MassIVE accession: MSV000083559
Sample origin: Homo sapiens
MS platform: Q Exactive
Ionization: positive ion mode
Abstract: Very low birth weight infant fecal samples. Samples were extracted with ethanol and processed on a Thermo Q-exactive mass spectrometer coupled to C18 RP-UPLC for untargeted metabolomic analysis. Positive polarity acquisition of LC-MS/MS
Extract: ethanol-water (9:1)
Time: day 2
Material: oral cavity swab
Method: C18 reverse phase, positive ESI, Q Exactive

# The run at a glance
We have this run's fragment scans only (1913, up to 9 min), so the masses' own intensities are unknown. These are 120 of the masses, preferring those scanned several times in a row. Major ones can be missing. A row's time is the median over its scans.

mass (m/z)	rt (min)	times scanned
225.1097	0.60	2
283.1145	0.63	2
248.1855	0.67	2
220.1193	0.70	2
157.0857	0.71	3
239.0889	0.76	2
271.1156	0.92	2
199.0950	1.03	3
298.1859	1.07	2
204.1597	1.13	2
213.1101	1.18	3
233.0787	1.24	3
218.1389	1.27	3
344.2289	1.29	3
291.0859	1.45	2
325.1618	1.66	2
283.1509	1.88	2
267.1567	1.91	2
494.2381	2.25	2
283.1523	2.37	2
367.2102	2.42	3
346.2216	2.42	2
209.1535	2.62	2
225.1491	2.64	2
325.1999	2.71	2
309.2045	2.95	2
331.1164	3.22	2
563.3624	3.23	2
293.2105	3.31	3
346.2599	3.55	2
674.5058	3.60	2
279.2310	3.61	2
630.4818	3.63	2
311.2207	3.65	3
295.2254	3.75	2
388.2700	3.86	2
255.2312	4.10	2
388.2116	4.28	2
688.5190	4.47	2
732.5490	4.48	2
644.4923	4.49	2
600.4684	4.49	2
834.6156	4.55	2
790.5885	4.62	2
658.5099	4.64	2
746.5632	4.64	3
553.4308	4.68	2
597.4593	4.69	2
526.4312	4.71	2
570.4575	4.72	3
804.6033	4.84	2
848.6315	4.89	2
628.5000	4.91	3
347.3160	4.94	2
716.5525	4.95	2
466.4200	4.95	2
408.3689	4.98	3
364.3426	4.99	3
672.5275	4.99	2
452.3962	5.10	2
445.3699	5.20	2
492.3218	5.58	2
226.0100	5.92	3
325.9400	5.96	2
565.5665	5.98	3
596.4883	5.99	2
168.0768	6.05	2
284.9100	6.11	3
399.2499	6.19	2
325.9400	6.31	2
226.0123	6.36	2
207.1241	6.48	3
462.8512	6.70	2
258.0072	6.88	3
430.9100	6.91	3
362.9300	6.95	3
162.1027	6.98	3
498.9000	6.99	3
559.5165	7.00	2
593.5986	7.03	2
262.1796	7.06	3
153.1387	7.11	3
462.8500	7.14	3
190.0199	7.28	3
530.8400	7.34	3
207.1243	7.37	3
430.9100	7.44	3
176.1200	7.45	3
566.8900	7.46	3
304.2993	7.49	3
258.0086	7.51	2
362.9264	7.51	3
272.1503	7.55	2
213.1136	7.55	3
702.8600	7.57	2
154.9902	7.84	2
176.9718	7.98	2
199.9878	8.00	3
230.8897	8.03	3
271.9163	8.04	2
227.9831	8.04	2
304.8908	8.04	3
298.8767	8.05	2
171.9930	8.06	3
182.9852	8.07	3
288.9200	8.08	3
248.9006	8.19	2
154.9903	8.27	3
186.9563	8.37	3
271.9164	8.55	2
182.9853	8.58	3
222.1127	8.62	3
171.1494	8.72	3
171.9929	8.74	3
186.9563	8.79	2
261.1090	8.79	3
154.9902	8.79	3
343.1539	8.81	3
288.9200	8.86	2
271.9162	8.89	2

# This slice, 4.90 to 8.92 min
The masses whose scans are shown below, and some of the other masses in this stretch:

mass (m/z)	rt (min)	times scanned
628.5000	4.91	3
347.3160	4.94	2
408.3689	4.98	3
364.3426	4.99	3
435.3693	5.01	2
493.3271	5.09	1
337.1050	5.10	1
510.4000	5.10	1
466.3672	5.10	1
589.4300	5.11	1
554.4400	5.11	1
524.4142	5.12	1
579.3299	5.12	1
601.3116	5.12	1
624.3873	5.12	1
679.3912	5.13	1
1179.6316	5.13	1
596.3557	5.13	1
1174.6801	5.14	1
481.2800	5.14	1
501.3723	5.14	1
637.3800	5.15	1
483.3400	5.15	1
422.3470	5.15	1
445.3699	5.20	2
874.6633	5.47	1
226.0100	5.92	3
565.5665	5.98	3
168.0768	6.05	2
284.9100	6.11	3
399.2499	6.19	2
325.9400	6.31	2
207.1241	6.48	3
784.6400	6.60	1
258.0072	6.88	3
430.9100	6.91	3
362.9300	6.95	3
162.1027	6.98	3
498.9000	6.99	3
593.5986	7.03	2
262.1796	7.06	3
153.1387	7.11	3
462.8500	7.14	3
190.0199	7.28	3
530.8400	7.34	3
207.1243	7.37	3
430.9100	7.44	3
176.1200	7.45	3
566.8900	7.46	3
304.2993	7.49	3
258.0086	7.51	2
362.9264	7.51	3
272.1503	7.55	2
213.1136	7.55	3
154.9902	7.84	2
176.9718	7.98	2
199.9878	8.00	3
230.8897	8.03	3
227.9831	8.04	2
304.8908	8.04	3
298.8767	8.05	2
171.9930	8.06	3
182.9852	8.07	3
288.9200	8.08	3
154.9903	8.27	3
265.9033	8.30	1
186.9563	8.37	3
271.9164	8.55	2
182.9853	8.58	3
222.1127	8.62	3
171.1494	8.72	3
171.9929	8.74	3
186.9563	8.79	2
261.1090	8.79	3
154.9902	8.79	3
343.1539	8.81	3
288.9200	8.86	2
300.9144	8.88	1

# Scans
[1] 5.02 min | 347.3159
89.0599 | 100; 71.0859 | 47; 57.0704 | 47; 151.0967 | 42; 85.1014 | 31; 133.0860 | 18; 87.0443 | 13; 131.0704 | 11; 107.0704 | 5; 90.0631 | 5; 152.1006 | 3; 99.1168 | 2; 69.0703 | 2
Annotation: [M+H]+ of C20H42O4; probably 2-[2-(2-tetradecoxyethoxy)ethoxy]ethanol, CCCCCCCCCCCCCCOCCOCCOCCO or a near isomer. (p = 0.71). Class: Organooxygen compounds.
Peak assignments:
- m/z 57.0704 C4H9+
- m/z 71.0859 C5H11+
- m/z 85.1014 C6H13+
- m/z 87.0443 C4H7O2+
- m/z 107.0704 C4H11O3+
- m/z 131.0704 C6H11O3+
- m/z 151.0967 C6H15O4+ (loss of C14H28)

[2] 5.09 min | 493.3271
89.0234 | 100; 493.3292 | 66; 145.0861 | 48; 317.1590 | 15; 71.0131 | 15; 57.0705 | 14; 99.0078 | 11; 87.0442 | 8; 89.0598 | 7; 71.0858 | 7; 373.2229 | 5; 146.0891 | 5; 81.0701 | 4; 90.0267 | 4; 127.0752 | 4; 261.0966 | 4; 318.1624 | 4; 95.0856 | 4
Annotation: Tentative composition C30H46NaO4+. This scan alone may not settle the call. (p = 0.74).
Peak assignments:
- m/z 57.0705 C4H9+
- m/z 71.0131 C3H3O2+
- m/z 71.0858 C5H11+
- m/z 81.0701 C6H9+
- m/z 87.0442 C4H7O2+
- m/z 89.0234 C3H5O3+
- m/z 99.0078 C4H3O3+
- m/z 145.0861 C7H13O3+
- m/z 493.3292 precursor
Ranked candidates for C30H46O4 [M+Na]+:
- enoxolone, CC1(C(=O)O)CCC2(C)CCC3(C)C(=CC(=O)C4C5(C)CCC(O)C(C)(C)C5CCC43C)C2C1 0.13
- not listed 0.87

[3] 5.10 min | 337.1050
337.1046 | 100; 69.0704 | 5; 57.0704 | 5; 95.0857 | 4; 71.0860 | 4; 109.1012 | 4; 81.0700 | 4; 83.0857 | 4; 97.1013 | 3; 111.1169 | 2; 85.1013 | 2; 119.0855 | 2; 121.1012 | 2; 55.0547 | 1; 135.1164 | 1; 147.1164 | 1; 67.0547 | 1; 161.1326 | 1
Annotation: C18H18NaO5+; most likely C18H18O5 as [M+Na]+. No structure assigned. (p = 0.80).
Peak assignments:
- m/z 55.0547 C4H7+
- m/z 57.0704 C4H9+
- m/z 67.0547 C5H7+
- m/z 69.0704 C5H9+
- m/z 71.0860 C5H11+
- m/z 81.0700 C6H9+
- m/z 83.0857 C6H11+
- m/z 85.1013 C6H13+
- m/z 95.0857 C7H11+
- m/z 97.1013 C7H13+
- m/z 109.1012 C8H13+
- m/z 119.0855 C9H11+
- m/z 121.1012 C9H13+
- m/z 135.1164 C10H15+
- m/z 147.1164 C11H15+ (loss of C7H3NaO5)
- m/z 337.1046 precursor

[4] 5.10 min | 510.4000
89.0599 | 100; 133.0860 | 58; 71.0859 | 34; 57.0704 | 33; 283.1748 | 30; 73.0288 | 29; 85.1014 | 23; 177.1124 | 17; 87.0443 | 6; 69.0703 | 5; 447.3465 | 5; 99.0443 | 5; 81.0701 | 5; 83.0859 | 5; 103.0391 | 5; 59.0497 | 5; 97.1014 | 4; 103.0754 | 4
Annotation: C26H56NO8+; most likely C26H52O8 as [M+NH4]+. No structure assigned. (p = 0.89).
Peak assignments:
- m/z 57.0704 C4H9+
- m/z 59.0497 C3H7O+
- m/z 69.0703 C5H9+
- m/z 71.0859 C5H11+
- m/z 73.0288 C3H5O2+
- m/z 81.0701 C6H9+
- m/z 83.0859 C6H11+
- m/z 85.1014 C6H13+
- m/z 87.0443 C4H7O2+
- m/z 89.0599 C4H9O2+
- m/z 97.1014 C7H13+
- m/z 99.0443 C5H7O2+
- m/z 103.0391 C4H7O3+
- m/z 103.0754 C5H11O2+
- m/z 133.0860 C6H13O3+
- m/z 177.1124 C8H17O4+
- m/z 283.1748 C12H27O7+
Ranked candidates for C26H52O8 [M+NH4]+:
- CCCCCCCCCCCCCC(=O)OCCOCCOCCOCCOCCOCCO 0.35
- CCCCCCCCCCCCCOCCOCCOCCOCCOCCOCCC(=O)O 0.06
- not listed 0.59

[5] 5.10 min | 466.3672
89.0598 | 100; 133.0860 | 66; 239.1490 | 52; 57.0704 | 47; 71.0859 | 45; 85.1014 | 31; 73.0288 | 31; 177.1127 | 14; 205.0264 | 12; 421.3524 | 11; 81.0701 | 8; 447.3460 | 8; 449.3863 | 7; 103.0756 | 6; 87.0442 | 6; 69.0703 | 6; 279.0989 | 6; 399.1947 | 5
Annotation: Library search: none. No formula scored well. Small ions: 103.0756 C5H11O2+, 89.0598 C4H9O2+, 87.0442 C4H7O2+, 85.1014 C6H13+, 81.0701 C6H9+, 73.0288 C3H5O2+, 71.0859 C5H11+, 69.0703 C5H9+, 57.0704 C4H9+. Commonly read as 89.0598 (polyethylene glycol unit), though other structures fit.

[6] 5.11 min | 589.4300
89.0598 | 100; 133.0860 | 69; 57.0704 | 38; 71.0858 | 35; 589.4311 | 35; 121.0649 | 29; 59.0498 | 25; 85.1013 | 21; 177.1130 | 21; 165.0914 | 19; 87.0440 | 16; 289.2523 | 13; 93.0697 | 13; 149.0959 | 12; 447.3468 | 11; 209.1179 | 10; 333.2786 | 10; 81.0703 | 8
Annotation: Tentative composition C30H62NaO9+. Another ion of the same compound would help confirm this. (p = 0.64).
Peak assignments:
- m/z 57.0704 C4H9+
- m/z 59.0498 C3H7O+
- m/z 71.0858 C5H11+
- m/z 81.0703 C6H9+
- m/z 85.1013 C6H13+
- m/z 87.0440 C4H7O2+
- m/z 89.0598 C4H9O2+
- m/z 93.0697 C7H9+
- m/z 121.0649 C8H9O+
- m/z 133.0860 C6H13O3+
- m/z 149.0959 C10H13O+
- m/z 165.0914 C10H13O2+
- m/z 177.1130 C8H17O4+
- m/z 209.1179 C12H17O3+
- m/z 289.2523 C20H33O+
- m/z 447.3468 C28H47O4+
- m/z 589.4311 precursor

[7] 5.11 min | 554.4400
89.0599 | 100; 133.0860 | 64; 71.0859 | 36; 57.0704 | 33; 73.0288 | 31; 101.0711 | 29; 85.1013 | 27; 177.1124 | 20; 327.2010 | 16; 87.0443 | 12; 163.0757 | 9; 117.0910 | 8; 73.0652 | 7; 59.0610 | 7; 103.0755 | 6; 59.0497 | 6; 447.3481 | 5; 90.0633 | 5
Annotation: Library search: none. No formula scored well. Small ions: 101.0711 C4H9N2O+, 89.0599 C4H9O2+, 87.0443 C4H7O2+, 85.1013 C6H13+, 73.0652 C4H9O+, 73.0288 C3H5O2+, 71.0859 C5H11+, 59.0610 C2H7N2+, 59.0497 C3H7O+, 57.0704 C4H9+. Commonly read as 89.0599 (polyethylene glycol unit), though other structures fit.

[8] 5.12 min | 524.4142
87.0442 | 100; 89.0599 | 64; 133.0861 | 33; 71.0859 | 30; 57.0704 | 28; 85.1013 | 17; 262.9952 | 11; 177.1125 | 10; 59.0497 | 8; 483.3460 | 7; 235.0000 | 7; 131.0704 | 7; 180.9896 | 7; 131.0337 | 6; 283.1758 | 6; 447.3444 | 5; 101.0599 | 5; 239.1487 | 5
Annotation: Tentative composition C27H58NO8+. This scan alone may not settle the call. (p = 0.71).
Peak assignments:
- m/z 57.0704 C4H9+
- m/z 59.0497 C3H7O+
- m/z 71.0859 C5H11+
- m/z 85.1013 C6H13+
- m/z 87.0442 C4H7O2+
- m/z 101.0599 C5H9O2+
- m/z 131.0337 C5H7O4+
- m/z 131.0704 C6H11O3+
- m/z 239.1487 C10H23O6+
- m/z 283.1758 C12H27O7+
Ranked candidates for C27H54O8 [M+NH4]+:
- CCCCCCCCCCCCCCCCCC(=O)OCC(O)COCC(O)COCC(O)CO 0.27
- not listed 0.73

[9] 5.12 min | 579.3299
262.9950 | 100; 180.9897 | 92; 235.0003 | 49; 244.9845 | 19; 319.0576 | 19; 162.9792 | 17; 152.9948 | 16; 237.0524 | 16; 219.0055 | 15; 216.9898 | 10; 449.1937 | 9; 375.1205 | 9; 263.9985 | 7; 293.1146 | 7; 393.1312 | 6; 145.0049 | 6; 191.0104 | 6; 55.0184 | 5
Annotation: Tentative composition C28H52O10P+. (p = 0.67).
Peak assignments:
- m/z 55.0184 C3H3O+
- m/z 145.0049 C5H6O3P+
- m/z 152.9948 C3H6O5P+
- m/z 162.9792 C4H4O5P+
- m/z 180.9897 C4H6O6P+
- m/z 191.0104 C6H8O5P+
- m/z 216.9898 C7H6O6P+
- m/z 219.0055 C7H8O6P+
- m/z 235.0003 C7H8O7P+
- m/z 237.0524 C8H14O6P+
- m/z 244.9845 C8H6O7P+
- m/z 262.9950 C8H8O8P+
- m/z 293.1146 C12H22O6P+
- m/z 393.1312 C16H26O9P+ (loss of C12H26O)
- m/z 449.1937 C20H34O9P+ (loss of C8H18O)

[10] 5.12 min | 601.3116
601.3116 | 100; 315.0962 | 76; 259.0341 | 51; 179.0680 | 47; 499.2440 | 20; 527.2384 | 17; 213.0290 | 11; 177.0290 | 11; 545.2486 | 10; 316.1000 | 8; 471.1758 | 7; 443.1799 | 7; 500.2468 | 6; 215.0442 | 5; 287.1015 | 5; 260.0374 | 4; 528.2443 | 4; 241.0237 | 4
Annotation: C28H51NaO10P+; most likely C28H51O10P as [M+Na]+. No structure assigned. (p = 0.84).
Peak assignments:
- m/z 177.0290 C4H11NaO4P+
- m/z 179.0680 C8H12NaO3+
- m/z 213.0290 C7H11NaO4P+
- m/z 215.0442 C7H13NaO4P+
- m/z 241.0237 C8H11NaO5P+
- m/z 259.0341 C8H13NaO6P+
- m/z 287.1015 C11H21NaO5P+
- m/z 315.0962 C12H21NaO6P+
- m/z 443.1799 C19H33NaO8P+ (loss of C9H18O2)
- m/z 471.1758 C20H33NaO9P+ (loss of C8H18O)
- m/z 527.2384 C24H41NaO9P+ (loss of C4H10O)
- m/z 545.2486 C24H43NaO10P+ (loss of C4H8)
- m/z 601.3116 precursor

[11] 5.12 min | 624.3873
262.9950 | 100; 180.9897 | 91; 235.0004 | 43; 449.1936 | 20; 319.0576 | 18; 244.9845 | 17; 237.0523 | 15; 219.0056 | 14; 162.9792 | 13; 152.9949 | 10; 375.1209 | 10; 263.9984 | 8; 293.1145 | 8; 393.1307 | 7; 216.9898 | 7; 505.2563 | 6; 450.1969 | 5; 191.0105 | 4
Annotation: Tentative composition C30H59NO10P+. (p = 0.67).
Peak assignments:
- m/z 152.9949 C3H6O5P+
- m/z 162.9792 C4H4O5P+
- m/z 180.9897 C4H6O6P+
- m/z 191.0105 C6H8O5P+
- m/z 216.9898 C7H6O6P+
- m/z 219.0056 C7H8O6P+
- m/z 235.0004 C7H8O7P+
- m/z 237.0523 C8H14O6P+
- m/z 244.9845 C8H6O7P+
- m/z 262.9950 C8H8O8P+
- m/z 293.1145 C12H22O6P+
- m/z 319.0576 C12H16O8P+

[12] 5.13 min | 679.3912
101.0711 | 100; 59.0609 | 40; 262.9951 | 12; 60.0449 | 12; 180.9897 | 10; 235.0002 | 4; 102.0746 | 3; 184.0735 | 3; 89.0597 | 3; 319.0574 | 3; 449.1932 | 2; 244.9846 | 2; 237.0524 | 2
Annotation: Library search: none. No formula scored well. Small ions: 101.0711 C4H9N2O+, 60.0449 C2H6NO+, 59.0609 C2H7N2+.

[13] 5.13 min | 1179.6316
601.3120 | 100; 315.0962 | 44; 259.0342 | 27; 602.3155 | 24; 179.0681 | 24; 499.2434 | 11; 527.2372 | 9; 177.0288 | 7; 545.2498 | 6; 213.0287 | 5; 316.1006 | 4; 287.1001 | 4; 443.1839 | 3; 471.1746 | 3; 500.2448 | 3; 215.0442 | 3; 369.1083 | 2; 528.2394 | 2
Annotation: Appears at about the same time as scan 10, and together they fit one molecule, C28H51O10P, as [M+Na]+ there and [2M+Na]+ here. That would make the ion C56H102NaO20P2+.

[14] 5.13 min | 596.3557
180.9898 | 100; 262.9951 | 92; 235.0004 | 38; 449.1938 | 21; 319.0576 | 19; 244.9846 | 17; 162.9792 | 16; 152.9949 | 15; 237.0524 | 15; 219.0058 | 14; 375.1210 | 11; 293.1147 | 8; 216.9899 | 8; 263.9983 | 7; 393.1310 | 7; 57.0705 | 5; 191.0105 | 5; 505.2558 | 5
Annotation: Elutes with scan 10, and together they fit one molecule, C28H51O10P, as [M+Na]+ there and [M+NH4]+ here. That would make the ion C28H55NO10P+.
Peak assignments:
- m/z 57.0705 C4H9+
- m/z 152.9949 C3H6O5P+
- m/z 162.9792 C4H4O5P+
- m/z 180.9898 C4H6O6P+
- m/z 191.0105 C6H8O5P+
- m/z 216.9899 C7H6O6P+
- m/z 219.0058 C7H8O6P+
- m/z 235.0004 C7H8O7P+
- m/z 237.0524 C8H14O6P+
- m/z 244.9846 C8H6O7P+
- m/z 262.9951 C8H8O8P+
- m/z 293.1147 C12H22O6P+
- m/z 319.0576 C12H16O8P+

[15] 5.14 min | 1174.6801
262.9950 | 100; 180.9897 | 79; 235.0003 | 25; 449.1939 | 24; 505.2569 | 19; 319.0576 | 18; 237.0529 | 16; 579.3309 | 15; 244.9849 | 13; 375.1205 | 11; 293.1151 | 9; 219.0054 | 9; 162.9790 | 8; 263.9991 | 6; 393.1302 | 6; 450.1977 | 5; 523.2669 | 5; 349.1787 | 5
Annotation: C56H106NO20P2+; most likely C28H51O10P as [2M+NH4]+. No structure assigned. Another ion of the same compound would help confirm this. (p = 0.78).
Peak assignments:
- m/z 162.9790 C4H4O5P+
- m/z 180.9897 C4H6O6P+
- m/z 219.0054 C7H8O6P+
- m/z 235.0003 C7H8O7P+
- m/z 237.0529 C8H14O6P+
- m/z 244.9849 C8H6O7P+
- m/z 262.9950 C8H8O8P+
- m/z 293.1151 C12H22O6P+
- m/z 319.0576 C12H16O8P+
- m/z 393.1302 C16H26O9P+

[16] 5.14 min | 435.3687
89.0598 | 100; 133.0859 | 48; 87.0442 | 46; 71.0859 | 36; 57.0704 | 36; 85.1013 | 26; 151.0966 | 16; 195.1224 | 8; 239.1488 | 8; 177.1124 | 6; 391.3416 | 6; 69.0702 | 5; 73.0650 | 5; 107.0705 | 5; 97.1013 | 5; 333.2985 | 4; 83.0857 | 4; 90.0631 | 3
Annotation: Tentatively CCCCCCCCCCCCCCOCCOCCOCCOCCOCCO or a related isomer (C24H50O6, [M+H]+). (p = 0.53). Class: Organooxygen compounds.
Peak assignments:
- m/z 57.0704 C4H9+
- m/z 69.0702 C5H9+
- m/z 71.0859 C5H11+
- m/z 73.0650 C4H9O+
- m/z 83.0857 C6H11+
- m/z 85.1013 C6H13+
- m/z 87.0442 C4H7O2+
- m/z 97.1013 C7H13+
- m/z 107.0705 C4H11O3+
- m/z 151.0966 C6H15O4+
- m/z 195.1224 C8H19O5+
- m/z 239.1488 C10H23O6+ (loss of C14H28)
- m/z 333.2985 C19H41O4+ (loss of C5H10O2)
- m/z 391.3416 C22H47O5+ (loss of C2H4O)

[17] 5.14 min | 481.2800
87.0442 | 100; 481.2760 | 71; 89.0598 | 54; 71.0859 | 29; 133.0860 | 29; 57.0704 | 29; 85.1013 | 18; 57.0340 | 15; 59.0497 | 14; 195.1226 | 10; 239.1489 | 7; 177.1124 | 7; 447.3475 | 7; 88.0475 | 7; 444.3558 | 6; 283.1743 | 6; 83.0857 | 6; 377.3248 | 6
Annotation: Tentative composition C24H42NaO8+. Another ion of the same compound would help confirm this. (p = 0.68).
Peak assignments:
- m/z 57.0340 C3H5O+
- m/z 57.0704 C4H9+
- m/z 59.0497 C3H7O+
- m/z 71.0859 C5H11+
- m/z 83.0857 C6H11+
- m/z 85.1013 C6H13+
- m/z 87.0442 C4H7O2+
- m/z 89.0598 C4H9O2+
- m/z 133.0860 C6H13O3+
- m/z 177.1124 C8H17O4+
- m/z 195.1226 C8H19O5+
- m/z 239.1489 C10H23O6+
- m/z 283.1743 C12H27O7+ (loss of C12H15NaO)
- m/z 481.2760 precursor

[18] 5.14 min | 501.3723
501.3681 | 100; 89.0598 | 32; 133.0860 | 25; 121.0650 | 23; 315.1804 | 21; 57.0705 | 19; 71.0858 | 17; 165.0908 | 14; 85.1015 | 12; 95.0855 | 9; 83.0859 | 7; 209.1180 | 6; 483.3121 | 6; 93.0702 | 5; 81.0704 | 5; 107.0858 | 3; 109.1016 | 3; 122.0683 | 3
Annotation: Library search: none. No formula scored well. Small ions: 109.1016 C8H13+, 107.0858 C8H11+, 95.0855 C7H11+, 93.0702 C7H9+, 89.0598 C4H9O2+, 85.1015 C6H13+, 83.0859 C6H11+, 81.0704 C6H9+, 71.0858 C5H11+, 57.0705 C4H9+. Commonly read as 89.0598 (polyethylene glycol unit), though other structures fit.

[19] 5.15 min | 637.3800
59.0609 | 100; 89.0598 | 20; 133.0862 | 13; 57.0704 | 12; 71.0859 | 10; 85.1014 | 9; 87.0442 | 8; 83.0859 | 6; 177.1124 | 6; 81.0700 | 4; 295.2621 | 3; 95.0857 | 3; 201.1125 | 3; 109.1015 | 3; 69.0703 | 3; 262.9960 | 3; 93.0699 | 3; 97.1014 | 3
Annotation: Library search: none. No formula scored well. Small ions: 133.0862 C6H13O3+, 89.0598 C4H9O2+, 87.0442 C4H7O2+, 85.1014 C6H13+, 83.0859 C6H11+, 71.0859 C5H11+, 59.0609 C2H7N2+, 57.0704 C4H9+. Commonly read as 89.0598 (polyethylene glycol unit), though other structures fit.

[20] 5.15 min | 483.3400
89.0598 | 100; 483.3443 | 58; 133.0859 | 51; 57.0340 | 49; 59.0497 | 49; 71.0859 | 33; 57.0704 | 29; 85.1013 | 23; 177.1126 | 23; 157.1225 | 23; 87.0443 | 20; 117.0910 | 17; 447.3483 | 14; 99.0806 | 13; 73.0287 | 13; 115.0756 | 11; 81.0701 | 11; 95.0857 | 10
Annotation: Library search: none. Ranked ion formulas (unconfirmed): C26H47N2O6+ 0.08. Small ions: 115.0756 C6H11O2+, 95.0857 C7H11+, 89.0598 C4H9O2+, 87.0443 C4H7O2+, 85.1013 C6H13+, 81.0701 C6H9+, 73.0287 C3H5O2+, 71.0859 C5H11+, 59.0497 C3H7O+, 57.0704 C4H9+, 57.0340 C3H5O+. Commonly read as 89.0598 (polyethylene glycol unit), though other structures fit.

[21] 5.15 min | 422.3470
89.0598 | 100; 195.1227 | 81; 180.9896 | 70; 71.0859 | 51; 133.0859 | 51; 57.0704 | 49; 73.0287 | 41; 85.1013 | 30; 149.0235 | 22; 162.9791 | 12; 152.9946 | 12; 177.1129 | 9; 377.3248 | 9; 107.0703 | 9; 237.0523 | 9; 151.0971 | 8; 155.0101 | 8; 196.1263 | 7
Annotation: C22H48NO6+; most likely C22H44O6 as [M+NH4]+. No structure assigned. This scan alone may not settle the call. (p = 0.83).
Peak assignments:
- m/z 57.0704 C4H9+
- m/z 71.0859 C5H11+
- m/z 73.0287 C3H5O2+
- m/z 85.1013 C6H13+
- m/z 107.0703 C4H11O3+
- m/z 151.0971 C6H15O4+
- m/z 195.1227 C8H19O5+
- m/z 377.3248 C21H45O5+ (loss of CH3NO)

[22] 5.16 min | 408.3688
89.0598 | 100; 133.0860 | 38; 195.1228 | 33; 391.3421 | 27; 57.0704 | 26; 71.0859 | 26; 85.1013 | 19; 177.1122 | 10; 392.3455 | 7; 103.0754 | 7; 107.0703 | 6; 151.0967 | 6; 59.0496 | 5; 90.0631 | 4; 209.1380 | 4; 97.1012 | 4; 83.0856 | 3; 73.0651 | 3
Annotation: Tentatively 2-[2-[2-(2-tetradecoxyethoxy)ethoxy]ethoxy]ethanol, CCCCCCCCCCCCCCOCCOCCOCCOCCO or a related isomer (C22H46O5, [M+NH4]+). (p = 0.69). Class: Organooxygen compounds.
Peak assignments:
- m/z 57.0704 C4H9+
- m/z 59.0496 C3H7O+
- m/z 71.0859 C5H11+
- m/z 85.1013 C6H13+
- m/z 103.0754 C5H11O2+
- m/z 107.0703 C4H11O3+
- m/z 151.0967 C6H15O4+
- m/z 195.1228 C8H19O5+
- m/z 391.3421 C22H47O5+ (loss of NH3)

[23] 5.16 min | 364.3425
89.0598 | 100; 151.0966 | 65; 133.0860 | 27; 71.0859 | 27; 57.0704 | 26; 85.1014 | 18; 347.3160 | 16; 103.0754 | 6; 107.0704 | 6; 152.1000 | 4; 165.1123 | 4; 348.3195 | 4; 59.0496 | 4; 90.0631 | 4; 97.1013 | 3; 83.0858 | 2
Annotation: Appears at about the same time as scan 1, and together they fit one molecule, C20H42O4, as [M+H]+ there and [M+NH4]+ here. Tentatively 2-[2-(2-tetradecoxyethoxy)ethoxy]ethanol, CCCCCCCCCCCCCCOCCOCCOCCO or a related isomer (C20H42O4, [M+NH4]+). (p = 0.59). Class: Organooxygen compounds.
Peak assignments:
- m/z 57.0704 C4H9+
- m/z 71.0859 C5H11+
- m/z 85.1014 C6H13+
- m/z 103.0754 C5H11O2+
- m/z 107.0704 C4H11O3+
- m/z 151.0966 C6H15O4+
- m/z 347.3160 C20H43O4+ (loss of NH3)

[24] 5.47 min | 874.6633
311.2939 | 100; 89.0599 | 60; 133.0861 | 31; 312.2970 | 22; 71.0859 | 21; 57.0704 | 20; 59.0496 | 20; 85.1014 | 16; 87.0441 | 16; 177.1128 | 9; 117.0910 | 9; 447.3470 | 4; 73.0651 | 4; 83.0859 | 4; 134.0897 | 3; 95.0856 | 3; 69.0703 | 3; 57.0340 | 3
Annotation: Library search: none. No formula scored well. Small ions: 89.0599 C4H9O2+, 87.0441 C4H7O2+, 85.1014 C6H13+, 71.0859 C5H11+, 59.0496 C3H7O+, 57.0704 C4H9+. Commonly read as 89.0599 (polyethylene glycol unit), though other structures fit.

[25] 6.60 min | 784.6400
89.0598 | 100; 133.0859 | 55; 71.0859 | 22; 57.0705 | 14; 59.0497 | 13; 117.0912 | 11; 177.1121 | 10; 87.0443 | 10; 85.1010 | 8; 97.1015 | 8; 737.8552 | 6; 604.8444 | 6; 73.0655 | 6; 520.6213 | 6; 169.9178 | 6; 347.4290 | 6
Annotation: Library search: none. No formula scored well. Small ions: 97.1015 C7H13+, 89.0598 C4H9O2+, 87.0443 C4H7O2+, 85.1010 C6H13+, 73.0655 C4H9O+, 71.0859 C5H11+, 59.0497 C3H7O+, 57.0705 C4H9+. Commonly read as 89.0598 (polyethylene glycol unit), though other structures fit.

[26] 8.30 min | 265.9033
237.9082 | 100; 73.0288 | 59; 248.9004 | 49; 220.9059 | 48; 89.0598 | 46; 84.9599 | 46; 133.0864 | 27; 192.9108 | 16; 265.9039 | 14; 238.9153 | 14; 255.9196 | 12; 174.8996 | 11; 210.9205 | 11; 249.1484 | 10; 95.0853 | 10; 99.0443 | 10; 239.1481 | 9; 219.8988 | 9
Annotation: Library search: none. No formula scored well. Precursor loses CO to 237.9082.

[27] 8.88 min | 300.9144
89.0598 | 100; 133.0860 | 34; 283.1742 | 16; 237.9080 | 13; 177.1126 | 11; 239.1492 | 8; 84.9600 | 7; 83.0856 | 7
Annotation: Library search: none. No formula scored well. Small ions: 89.0598 C4H9O2+, 83.0856 C6H11+. Commonly read as 89.0598 (polyethylene glycol unit), though other structures fit.

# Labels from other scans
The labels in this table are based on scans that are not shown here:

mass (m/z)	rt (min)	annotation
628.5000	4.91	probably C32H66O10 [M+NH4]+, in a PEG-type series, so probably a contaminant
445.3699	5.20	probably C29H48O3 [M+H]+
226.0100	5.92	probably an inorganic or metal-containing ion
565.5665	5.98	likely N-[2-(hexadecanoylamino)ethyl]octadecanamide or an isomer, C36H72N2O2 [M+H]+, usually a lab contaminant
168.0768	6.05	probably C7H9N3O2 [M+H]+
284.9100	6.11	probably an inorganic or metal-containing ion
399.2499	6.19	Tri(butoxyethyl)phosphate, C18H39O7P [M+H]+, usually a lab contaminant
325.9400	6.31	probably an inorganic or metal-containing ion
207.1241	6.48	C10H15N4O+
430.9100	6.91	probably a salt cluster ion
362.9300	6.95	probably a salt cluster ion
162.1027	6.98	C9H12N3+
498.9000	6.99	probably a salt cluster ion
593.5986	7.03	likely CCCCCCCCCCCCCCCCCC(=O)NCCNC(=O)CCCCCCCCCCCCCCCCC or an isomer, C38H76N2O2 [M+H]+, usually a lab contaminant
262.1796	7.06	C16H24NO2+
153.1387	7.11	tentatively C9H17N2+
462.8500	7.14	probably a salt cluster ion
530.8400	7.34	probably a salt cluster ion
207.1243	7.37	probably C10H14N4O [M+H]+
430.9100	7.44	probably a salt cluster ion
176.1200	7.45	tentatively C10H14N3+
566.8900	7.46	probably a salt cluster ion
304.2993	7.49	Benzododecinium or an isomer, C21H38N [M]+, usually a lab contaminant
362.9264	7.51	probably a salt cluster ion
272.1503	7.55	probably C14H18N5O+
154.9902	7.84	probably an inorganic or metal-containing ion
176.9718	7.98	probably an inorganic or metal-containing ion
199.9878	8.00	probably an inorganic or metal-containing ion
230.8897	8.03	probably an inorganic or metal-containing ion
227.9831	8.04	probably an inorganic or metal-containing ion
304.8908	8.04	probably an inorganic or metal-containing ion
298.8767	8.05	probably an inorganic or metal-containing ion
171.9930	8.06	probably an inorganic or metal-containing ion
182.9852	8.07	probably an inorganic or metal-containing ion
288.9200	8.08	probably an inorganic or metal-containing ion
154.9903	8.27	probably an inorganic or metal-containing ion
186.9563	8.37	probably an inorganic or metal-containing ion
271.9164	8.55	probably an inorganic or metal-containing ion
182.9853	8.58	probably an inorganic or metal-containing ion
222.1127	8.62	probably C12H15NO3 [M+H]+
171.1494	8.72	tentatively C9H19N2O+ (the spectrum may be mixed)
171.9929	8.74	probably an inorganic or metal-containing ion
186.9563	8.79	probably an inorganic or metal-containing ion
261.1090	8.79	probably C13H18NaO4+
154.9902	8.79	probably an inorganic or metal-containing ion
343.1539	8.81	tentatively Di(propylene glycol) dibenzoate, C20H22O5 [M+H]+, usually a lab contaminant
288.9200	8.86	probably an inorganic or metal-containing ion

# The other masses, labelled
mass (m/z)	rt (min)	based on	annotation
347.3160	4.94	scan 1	likely 2-[2-(2-tetradecoxyethoxy)ethoxy]ethanol or an isomer, C20H42O4 [M+H]+, usually a lab contaminant
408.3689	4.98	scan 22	tentatively 2-[2-[2-(2-tetradecoxyethoxy)ethoxy]ethoxy]ethanol or an isomer, C22H46O5 [M+NH4]+, usually a lab contaminant
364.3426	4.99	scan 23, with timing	probably [M+NH4]+ of the molecule that gives 347.3160 (likely 2-[2-(2-tetradecoxyethoxy)ethoxy]ethanol or an isomer), usually a lab contaminant
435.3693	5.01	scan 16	tentatively CCCCCCCCCCCCCCOCCOCCOCCOCCOCCO or an isomer, C24H50O6 [M+H]+, usually a lab contaminant
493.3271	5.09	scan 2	tentatively C30H46NaO4+
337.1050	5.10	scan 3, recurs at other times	probably C18H18O5 [M+Na]+ (perhaps background, or a peak's tail)
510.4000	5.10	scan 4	probably C26H52O8 [M+NH4]+
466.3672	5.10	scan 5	unknown
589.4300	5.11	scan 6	tentatively C30H62NaO9+
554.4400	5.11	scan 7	unknown
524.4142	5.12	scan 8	tentatively C27H58NO8+
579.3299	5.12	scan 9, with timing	probably [M+H]+ of the molecule that gives 601.3116 (C28H51O10P)
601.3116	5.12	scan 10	probably C28H51O10P [M+Na]+
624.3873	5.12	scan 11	tentatively C30H59NO10P+
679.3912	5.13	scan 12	unknown
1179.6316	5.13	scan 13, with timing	probably [2M+Na]+ of the molecule that gives 601.3116 (C28H51O10P)
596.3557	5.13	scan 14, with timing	probably [M+NH4]+ of the molecule that gives 601.3116 (C28H51O10P)
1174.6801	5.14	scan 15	probably C28H51O10P [2M+NH4]+
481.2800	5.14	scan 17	tentatively C24H42NaO8+
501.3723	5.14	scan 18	unknown
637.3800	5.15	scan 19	unknown
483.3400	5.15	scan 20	unknown
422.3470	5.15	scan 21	probably C22H44O6 [M+NH4]+
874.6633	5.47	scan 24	unknown
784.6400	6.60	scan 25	unknown
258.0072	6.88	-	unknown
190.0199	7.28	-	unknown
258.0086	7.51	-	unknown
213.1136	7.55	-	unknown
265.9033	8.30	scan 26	unknown
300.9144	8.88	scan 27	unknown

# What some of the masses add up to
- At 4.94 min, 2 masses probably come from one molecule, likely 2-[2-(2-tetradecoxyethoxy)ethoxy]ethanol or an isomer (C20H42O4), usually a lab contaminant: 347.3160 [M+H]+ and 364.3426 [M+NH4]+.
- At 5.12 min, 4 masses probably come from one molecule, C28H51O10P: 601.3116 [M+Na]+, 579.3299 [M+H]+, 596.3557 [M+NH4]+ and 1179.6316 [2M+Na]+.